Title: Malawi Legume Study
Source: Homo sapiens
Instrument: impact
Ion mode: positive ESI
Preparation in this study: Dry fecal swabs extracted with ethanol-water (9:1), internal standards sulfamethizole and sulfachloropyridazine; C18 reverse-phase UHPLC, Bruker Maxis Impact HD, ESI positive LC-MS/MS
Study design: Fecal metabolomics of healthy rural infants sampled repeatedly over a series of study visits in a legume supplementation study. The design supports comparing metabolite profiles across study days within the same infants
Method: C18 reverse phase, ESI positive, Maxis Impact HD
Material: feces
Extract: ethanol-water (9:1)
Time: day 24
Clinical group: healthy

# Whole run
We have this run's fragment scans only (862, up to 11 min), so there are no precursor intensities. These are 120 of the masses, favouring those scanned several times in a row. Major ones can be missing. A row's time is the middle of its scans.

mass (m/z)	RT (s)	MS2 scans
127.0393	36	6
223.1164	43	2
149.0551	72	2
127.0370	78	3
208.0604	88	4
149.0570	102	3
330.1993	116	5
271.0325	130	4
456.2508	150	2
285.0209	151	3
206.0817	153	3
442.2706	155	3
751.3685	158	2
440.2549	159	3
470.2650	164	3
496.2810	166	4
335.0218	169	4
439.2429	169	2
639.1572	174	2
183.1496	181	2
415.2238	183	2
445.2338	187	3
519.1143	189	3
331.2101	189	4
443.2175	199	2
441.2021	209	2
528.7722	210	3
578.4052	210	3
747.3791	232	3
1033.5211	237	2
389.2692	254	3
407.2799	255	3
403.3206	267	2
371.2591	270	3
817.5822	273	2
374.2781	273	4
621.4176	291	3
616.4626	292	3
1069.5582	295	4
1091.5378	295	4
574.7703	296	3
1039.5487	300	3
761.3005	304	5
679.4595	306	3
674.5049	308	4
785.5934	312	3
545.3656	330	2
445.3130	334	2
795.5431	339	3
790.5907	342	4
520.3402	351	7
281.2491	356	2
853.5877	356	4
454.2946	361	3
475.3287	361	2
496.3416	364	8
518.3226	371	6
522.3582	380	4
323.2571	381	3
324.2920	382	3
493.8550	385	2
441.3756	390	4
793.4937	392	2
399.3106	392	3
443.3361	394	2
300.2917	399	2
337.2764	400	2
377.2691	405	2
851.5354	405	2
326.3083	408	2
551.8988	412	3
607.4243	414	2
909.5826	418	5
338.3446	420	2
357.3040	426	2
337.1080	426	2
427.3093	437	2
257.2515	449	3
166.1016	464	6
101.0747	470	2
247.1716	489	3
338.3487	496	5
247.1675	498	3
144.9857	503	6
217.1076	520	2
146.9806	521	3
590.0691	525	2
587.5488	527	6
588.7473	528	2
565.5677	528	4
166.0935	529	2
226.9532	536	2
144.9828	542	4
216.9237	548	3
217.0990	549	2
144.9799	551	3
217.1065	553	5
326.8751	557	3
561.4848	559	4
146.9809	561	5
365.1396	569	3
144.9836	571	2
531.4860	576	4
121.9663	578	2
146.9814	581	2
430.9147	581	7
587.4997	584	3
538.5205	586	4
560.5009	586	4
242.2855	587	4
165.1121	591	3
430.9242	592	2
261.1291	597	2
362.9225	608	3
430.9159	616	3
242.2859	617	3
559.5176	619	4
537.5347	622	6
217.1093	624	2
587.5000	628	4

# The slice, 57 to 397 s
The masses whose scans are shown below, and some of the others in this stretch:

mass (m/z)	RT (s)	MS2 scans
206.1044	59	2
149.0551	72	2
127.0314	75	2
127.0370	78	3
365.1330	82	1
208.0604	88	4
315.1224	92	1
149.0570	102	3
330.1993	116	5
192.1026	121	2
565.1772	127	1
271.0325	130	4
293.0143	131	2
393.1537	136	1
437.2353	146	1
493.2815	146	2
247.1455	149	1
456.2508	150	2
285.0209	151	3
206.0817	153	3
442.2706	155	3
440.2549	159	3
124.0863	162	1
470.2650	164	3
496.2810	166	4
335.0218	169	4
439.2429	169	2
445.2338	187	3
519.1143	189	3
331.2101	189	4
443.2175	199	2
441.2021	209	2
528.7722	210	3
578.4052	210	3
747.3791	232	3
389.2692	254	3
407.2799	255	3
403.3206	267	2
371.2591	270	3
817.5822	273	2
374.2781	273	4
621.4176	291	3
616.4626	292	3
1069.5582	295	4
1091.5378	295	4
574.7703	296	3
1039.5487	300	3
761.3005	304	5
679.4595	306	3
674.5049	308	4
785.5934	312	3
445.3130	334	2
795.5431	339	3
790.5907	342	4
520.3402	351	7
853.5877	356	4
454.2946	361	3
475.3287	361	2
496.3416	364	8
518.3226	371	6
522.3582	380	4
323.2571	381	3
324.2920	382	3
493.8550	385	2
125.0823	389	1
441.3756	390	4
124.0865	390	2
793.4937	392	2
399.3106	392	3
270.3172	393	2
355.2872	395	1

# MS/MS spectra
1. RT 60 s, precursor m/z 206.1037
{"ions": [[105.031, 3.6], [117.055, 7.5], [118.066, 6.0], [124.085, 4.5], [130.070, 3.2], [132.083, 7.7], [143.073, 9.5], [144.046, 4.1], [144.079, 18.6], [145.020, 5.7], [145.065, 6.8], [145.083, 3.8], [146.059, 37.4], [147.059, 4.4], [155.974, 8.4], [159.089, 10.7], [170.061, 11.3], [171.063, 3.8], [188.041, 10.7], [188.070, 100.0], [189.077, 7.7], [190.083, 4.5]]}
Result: Fragments with one fitting formula: 117.055 C5H9O3+.

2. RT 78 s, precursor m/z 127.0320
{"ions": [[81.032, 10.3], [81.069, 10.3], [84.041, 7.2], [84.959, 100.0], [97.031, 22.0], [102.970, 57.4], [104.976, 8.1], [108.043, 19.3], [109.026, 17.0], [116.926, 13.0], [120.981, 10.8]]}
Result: Reads as inorganic or metal-containing ion. This scan alone may not settle the call. (p = 0.56)

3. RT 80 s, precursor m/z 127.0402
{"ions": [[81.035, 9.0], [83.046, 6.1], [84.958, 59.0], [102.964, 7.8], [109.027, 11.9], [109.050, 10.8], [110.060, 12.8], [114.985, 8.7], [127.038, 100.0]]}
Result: Ion formula probably C6H7O3+. This scan alone may not settle the call.

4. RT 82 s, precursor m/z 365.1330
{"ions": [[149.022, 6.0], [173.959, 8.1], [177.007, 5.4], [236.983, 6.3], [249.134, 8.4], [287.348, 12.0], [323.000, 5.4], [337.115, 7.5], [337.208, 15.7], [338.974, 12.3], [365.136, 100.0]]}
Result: Ion formula probably C20H22NaO5+. Another ion of the same compound would help confirm this.

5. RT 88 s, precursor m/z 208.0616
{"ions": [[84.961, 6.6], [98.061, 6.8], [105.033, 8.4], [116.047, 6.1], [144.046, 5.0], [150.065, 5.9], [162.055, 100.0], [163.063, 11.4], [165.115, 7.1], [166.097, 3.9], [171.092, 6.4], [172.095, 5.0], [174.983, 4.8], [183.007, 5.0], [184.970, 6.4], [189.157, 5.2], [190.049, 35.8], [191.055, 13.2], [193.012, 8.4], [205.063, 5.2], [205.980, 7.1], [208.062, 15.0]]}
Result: The ion is C10H10NO4+. This scan alone may not settle the call. (p = 0.96).
Peak assignments: 208.062 = C10H10NO4+ (precursor); 190.049 = C10H8NO3+; 162.055 = C9H8NO2+; 105.033 = C7H5O+

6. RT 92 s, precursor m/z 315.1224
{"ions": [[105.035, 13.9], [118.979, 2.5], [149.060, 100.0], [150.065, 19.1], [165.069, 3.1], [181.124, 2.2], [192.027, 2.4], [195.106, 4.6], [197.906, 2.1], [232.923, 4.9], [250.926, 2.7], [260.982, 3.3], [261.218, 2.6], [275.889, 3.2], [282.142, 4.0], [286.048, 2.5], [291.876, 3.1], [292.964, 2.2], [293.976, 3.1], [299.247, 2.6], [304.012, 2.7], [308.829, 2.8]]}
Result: [M+H]+ of C18H18O5, probably Diethylene glycol dibenzoate, O=C(OCCOCCOC(=O)c1ccccc1)c1ccccc1. This scan alone may not settle the call. (p = 0.83).
Peak assignments: 149.060 = C9H9O2+; 105.035 = C7H5O+ benzoyl
Possible structures for C18H18O5 [M+H]+ (probability): Diethylene glycol dibenzoate, O=C(OCCOCCOC(=O)c1ccccc1)c1ccccc1: 83%; none of these: 17%

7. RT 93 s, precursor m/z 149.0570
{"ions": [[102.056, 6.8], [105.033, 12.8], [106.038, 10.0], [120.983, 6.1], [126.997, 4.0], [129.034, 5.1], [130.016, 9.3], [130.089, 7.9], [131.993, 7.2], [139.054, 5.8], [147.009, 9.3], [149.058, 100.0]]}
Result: Ion formula probably C7H10NaO2+. This scan alone may not settle the call.

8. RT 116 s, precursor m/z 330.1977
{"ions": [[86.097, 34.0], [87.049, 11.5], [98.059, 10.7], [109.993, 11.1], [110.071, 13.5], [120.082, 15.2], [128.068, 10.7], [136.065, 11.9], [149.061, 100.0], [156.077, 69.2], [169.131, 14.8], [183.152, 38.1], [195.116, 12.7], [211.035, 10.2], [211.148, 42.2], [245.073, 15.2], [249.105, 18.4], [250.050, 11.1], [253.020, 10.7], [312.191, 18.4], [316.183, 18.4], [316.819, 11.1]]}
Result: Fragments with one fitting formula: 120.082 C8H10N+, 86.097 C5H12N+.

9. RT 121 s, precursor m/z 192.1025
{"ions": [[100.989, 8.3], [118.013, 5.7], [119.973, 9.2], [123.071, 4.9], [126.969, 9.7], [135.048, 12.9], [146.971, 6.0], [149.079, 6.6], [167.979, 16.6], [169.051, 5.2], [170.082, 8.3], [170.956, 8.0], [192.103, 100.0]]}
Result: Ion formula probably C11H14NO2+. This scan alone may not settle the call.

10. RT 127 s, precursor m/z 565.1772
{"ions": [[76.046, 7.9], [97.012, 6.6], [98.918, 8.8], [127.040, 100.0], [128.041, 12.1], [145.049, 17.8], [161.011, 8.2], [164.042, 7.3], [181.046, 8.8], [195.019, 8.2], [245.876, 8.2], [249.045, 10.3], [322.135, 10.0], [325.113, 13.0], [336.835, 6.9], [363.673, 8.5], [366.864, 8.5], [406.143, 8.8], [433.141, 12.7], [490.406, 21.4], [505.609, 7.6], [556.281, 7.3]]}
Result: Ion formula probably C23H33O16+. (p = 0.70).
Peak assignments: 325.113 = C12H21O10+; 145.049 = C6H9O4+; 127.040 = C6H7O3+
Possible structures for C23H32O16 [M+H]+ (probability): Cc1occc(=O)c1OC1OC(COC(=O)CC(C)(O)CC(=O)O)C(O)C(O)C1OC1OCC(O)(CO)C1O: 15%; none of these: 85%

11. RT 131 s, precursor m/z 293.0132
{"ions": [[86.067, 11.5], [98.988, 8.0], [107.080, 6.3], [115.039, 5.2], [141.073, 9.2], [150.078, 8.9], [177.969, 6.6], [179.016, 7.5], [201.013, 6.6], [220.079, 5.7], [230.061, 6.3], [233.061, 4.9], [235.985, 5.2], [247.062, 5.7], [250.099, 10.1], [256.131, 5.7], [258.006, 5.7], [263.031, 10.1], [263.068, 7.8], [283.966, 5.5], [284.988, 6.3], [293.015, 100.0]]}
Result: Ion formula probably C9H10N4NaO2S2+. This scan alone may not settle the call.

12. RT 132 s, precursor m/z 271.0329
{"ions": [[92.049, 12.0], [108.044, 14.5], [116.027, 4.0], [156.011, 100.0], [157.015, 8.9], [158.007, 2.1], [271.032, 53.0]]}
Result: sulfamethizole, C9H10N4O2S2, [M+H]+, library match (level 2). SMILES Cc1nnc(NS(=O)(=O)c2ccc(N)cc2)s1.
Peak assignments: 271.032 = C9H11N4O2S2+ (precursor); 156.011 = C6H6NO2S+; 116.027 = C3H6N3S+; 108.044 = C6H6NO+; 92.049 = C6H6N+

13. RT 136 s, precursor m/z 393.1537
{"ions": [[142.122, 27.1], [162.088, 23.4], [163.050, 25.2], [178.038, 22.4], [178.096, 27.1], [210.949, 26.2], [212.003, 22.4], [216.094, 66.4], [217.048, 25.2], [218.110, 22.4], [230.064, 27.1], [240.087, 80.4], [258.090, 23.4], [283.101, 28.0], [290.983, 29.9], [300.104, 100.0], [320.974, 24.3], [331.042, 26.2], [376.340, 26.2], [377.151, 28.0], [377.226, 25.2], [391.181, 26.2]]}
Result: Ion formula probably C16H21N6O6+. This scan alone may not settle the call.

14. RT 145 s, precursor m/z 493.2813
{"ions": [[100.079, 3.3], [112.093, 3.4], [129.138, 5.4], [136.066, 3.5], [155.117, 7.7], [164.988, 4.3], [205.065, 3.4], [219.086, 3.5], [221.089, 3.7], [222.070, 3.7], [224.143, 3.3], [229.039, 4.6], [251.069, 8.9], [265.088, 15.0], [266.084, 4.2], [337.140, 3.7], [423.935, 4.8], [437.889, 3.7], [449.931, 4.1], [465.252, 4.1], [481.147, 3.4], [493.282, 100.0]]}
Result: [M+H]+ of C28H36N4O4; a weak lead is O=C1C2c3cc(ccc3OC2c2ccc(O)cc2)C2CC(O)=NCCCN1CCCCNCCCN2 or something close to it. This scan alone may not settle the call. (p = 0.51).
Peak assignments: 493.282 = C28H37N4O4+ (precursor); 465.252 = C26H33N4O4+; 224.143 = C16H18N+; 205.065 = C15H9O+; 155.117 = C8H15N2O+; 129.138 = C7H17N2+
Possible structures for C28H36N4O4 [M+H]+ (probability): O=C1C2c3cc(ccc3OC2c2ccc(O)cc2)C2CC(O)=NCCCN1CCCCNCCCN2: 38%; O=C1CC2NCCCNCCCCN(CCCN1)C(=O)C1c3c(cccc32)OC1c1ccc(O)cc1: 11%; O=C1CC2NCCCNCCCCN(CCCN1)C(=O)C=Cc1ccc(O)c(c1)Oc1ccc2cc1: 5%; none of these: 46%

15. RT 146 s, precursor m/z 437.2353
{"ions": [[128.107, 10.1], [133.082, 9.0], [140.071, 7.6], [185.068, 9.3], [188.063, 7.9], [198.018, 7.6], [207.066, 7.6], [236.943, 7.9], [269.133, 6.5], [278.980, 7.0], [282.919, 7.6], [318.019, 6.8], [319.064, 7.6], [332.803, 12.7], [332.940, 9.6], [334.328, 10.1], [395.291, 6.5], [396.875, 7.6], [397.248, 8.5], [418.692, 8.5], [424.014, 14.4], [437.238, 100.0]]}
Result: Ion formula probably C18H38NaO10+. Another ion of the same compound would help confirm this.

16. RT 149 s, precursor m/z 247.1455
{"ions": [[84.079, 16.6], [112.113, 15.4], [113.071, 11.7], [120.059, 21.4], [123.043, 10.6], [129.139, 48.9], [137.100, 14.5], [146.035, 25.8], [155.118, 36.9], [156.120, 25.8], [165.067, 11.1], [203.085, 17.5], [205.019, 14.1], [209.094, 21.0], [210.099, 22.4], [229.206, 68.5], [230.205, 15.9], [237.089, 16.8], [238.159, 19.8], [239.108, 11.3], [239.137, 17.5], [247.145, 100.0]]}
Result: Ion formula probably C14H19N2O2+. This scan alone may not settle the call. Some main peaks are unassigned, so the spectrum may be mixed.

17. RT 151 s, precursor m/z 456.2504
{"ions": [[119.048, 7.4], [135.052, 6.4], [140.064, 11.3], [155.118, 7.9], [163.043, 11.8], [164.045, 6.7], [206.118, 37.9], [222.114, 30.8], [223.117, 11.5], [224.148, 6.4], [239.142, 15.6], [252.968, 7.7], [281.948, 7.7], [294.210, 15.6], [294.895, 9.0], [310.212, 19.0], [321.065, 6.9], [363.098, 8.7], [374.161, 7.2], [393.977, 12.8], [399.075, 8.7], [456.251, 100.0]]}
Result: Ion C25H34N3O5+, likely [M+H]+ of C25H33N3O5; structure open. This scan alone may not settle the call. (p = 0.89).
Peak assignments: 456.251 = C25H34N3O5+ (precursor); 310.212 = C16H28N3O3+; 224.148 = C9H22NO5+; 222.114 = C12H16NO3+; 206.118 = C12H16NO2+; 164.045 = C7H6N3O2+; 155.118 = C8H15N2O+
Possible structures for C25H33N3O5 [M+H]+ (probability): O=C(C=Cc1ccc(O)cc1)NCCCCNCCCNC(=O)CCc1ccc(O)c(O)c1 (in silico): 10%; O=C(C=Cc1ccc(O)cc1)NCCCNCCCCNC(=O)CCc1ccc(O)c(O)c1 (in silico): 5%; none of these: 85%

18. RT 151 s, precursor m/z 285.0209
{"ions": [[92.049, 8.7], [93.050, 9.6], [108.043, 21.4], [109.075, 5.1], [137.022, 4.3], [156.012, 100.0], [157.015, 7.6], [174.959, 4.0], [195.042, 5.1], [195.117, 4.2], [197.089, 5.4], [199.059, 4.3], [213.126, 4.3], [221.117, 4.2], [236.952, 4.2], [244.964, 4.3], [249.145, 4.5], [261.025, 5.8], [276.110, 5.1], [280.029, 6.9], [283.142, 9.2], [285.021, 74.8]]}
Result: [M+H]+ of C10H9ClN4O2S; best candidate, uncertain: Sulfachloropyridazine, Nc1ccc(S(=O)(=O)Nc2ccc(Cl)nn2)cc1. (p = 0.56).
Peak assignments: 285.021 = C10H10ClN4O2S+ (precursor); 195.042 = C8H8ClN4+; 156.012 = C6H6NO2S+; 109.075 = C6H9N2+; 92.049 = C6H6N+
Possible structures for C10H9ClN4O2S [M+H]+ (probability): Sulfachloropyridazine, Nc1ccc(S(=O)(=O)Nc2ccc(Cl)nn2)cc1: 56%; Sulfaclozine, Nc1ccc(S(=O)(=O)Nc2cncc(Cl)n2)cc1: 38%; none of these: 6%

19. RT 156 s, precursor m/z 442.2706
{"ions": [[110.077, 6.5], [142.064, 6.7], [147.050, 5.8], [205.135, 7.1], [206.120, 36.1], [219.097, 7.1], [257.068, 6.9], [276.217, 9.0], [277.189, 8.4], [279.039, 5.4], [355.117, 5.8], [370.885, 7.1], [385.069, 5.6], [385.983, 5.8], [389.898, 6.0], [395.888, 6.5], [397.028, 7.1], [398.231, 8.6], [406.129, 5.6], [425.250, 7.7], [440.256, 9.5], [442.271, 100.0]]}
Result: Ion formula probably C25H36N3O4+. This scan alone may not settle the call.

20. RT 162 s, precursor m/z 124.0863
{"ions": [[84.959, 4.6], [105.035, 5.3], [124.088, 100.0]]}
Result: Ion formula probably C6H10N3+. This scan alone may not settle the call.

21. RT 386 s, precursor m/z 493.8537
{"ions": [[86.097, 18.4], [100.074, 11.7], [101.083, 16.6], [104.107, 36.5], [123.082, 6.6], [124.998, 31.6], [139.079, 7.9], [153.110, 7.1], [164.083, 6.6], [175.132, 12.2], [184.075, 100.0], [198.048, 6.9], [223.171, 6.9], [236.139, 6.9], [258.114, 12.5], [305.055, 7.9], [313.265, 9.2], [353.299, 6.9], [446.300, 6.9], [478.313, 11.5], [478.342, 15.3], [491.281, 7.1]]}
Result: Fragments with one fitting formula: 104.107 C5H14NO+, 86.097 C5H12N+.

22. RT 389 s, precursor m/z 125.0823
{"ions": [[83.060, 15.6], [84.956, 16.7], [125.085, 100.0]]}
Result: Ion C5H9N4+, likely [M+H]+ of C5H8N4; structure open.

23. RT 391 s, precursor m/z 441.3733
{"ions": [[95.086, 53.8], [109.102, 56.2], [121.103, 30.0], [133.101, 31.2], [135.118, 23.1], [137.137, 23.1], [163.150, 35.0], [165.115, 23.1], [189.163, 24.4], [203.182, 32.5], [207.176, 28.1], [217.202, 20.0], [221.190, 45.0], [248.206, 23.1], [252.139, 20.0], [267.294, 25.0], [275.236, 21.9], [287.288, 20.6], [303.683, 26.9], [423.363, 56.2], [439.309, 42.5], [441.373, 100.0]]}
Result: The ion is C30H49O2+. Some main peaks are unassigned, so the spectrum may be mixed.

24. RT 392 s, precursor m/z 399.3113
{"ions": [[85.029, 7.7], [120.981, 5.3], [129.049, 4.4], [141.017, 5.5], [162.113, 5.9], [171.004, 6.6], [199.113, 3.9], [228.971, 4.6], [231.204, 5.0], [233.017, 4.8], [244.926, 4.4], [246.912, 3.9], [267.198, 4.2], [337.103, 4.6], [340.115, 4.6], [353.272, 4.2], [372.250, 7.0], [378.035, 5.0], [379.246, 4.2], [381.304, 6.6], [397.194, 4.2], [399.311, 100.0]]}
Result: Ion formula probably C21H44NaO5+. Another ion of the same compound would help confirm this.

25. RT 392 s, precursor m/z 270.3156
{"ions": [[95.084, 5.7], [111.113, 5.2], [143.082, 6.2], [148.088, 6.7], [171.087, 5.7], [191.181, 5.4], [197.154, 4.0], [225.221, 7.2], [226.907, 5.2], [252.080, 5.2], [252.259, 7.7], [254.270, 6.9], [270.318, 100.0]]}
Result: Ion formula probably C18H40N+.

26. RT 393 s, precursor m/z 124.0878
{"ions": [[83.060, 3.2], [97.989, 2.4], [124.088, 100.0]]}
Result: Ion formula probably C6H10N3+. This scan alone may not settle the call. (p = 0.57).
Peak assignments: 124.088 = C6H10N3+ (precursor); 83.060 = C4H7N2+

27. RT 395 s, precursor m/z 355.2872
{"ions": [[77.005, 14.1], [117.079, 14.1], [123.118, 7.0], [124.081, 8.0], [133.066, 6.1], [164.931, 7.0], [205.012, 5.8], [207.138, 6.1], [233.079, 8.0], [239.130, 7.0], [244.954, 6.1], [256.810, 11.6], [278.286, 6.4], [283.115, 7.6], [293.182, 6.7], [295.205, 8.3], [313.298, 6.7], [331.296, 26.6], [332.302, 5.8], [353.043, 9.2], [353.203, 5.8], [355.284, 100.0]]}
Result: Ion formula probably C21H39O4+. This scan alone may not settle the call.

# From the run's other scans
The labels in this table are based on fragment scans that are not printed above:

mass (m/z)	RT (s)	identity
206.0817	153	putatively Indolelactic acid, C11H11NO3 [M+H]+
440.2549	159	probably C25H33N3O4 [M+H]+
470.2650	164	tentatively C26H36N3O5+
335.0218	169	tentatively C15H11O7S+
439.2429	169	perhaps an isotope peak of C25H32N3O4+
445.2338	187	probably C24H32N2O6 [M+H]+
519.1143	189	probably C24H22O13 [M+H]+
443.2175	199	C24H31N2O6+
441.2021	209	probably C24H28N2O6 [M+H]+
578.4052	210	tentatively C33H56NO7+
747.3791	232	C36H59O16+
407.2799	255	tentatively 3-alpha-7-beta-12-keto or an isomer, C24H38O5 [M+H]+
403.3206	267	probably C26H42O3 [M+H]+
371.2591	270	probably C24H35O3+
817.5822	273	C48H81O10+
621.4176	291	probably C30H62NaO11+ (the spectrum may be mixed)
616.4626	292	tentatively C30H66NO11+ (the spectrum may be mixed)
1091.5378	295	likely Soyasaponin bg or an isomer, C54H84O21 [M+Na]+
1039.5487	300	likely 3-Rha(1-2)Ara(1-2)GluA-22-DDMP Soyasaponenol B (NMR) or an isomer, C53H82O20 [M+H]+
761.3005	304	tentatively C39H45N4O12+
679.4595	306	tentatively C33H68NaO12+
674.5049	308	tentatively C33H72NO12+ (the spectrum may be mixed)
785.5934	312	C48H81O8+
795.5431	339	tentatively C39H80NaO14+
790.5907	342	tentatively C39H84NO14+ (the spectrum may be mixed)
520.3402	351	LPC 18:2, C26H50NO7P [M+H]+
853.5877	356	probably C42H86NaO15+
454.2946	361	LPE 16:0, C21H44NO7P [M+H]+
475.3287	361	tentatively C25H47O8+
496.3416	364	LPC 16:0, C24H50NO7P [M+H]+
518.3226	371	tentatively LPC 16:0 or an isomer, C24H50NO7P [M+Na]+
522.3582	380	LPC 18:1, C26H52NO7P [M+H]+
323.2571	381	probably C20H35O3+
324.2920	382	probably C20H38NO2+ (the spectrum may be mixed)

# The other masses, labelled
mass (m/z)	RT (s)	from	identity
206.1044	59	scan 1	unknown
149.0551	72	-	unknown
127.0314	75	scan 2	probably an inorganic or metal-containing ion
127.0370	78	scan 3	tentatively C6H7O3+
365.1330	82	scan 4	tentatively C20H22NaO5+
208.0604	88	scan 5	probably C10H10NO4+
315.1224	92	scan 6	likely Diethylene glycol dibenzoate, C18H18O5 [M+H]+, usually a lab contaminant
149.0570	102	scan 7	tentatively C7H10NaO2+
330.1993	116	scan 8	unknown
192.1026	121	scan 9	tentatively C11H14NO2+
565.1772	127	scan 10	tentatively C23H33O16+
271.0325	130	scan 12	putatively sulfamethizole, C9H10N4O2S2 [M+H]+, often an added standard
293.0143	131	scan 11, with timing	probably [M+Na]+ of the molecule that gives 271.0325 (putatively sulfamethizole), often an added standard
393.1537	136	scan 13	tentatively C16H21N6O6+
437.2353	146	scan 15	tentatively C18H38NaO10+
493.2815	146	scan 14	tentatively O=C1C2c3cc(ccc3OC2c2ccc(O)cc2)C2CC(O)=NCCCN1CCCCNCCCN2 or an isomer, C28H36N4O4 [M+H]+
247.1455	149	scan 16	tentatively C14H19N2O2+ (the spectrum may be mixed)
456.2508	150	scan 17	probably C25H33N3O5 [M+H]+
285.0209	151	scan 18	tentatively Sulfachloropyridazine, C10H9ClN4O2S [M+H]+, often an added standard
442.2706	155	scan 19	tentatively C25H36N3O4+
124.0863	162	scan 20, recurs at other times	tentatively C6H10N3+ (perhaps background, or a peak's tail)
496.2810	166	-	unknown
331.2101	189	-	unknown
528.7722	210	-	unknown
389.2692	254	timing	probably [M+H-H2O]+ of the molecule that gives 407.2799 (tentatively 3-alpha-7-beta-12-keto or an isomer)
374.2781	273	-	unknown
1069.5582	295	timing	probably [M+H]+ of the molecule that gives 1091.5378 (likely Soyasaponin bg or an isomer)
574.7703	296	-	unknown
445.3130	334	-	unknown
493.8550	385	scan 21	unknown
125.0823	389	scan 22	probably C5H8N4 [M+H]+
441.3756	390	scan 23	probably C30H49O2+ (the spectrum may be mixed)
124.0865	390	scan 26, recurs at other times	tentatively C6H10N3+ (perhaps background, or a peak's tail)
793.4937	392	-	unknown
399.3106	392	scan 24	tentatively C21H44NaO5+
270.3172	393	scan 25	tentatively C18H40N+
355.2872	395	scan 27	tentatively C21H39O4+

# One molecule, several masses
- At 130 s, 2 masses probably come from one molecule, putatively sulfamethizole (C9H10N4O2S2), often an added standard: 271.0325 [M+H]+ and 293.0143 [M+Na]+.
- At 255 s, 2 masses probably come from one molecule, tentatively 3-alpha-7-beta-12-keto or an isomer (C24H38O5): 407.2799 [M+H]+ and 389.2692 [M+H-H2O]+.
- At 295 s, 2 masses probably come from one molecule, likely Soyasaponin bg or an isomer (C54H84O21): 1091.5378 [M+Na]+ and 1069.5582 [M+H]+.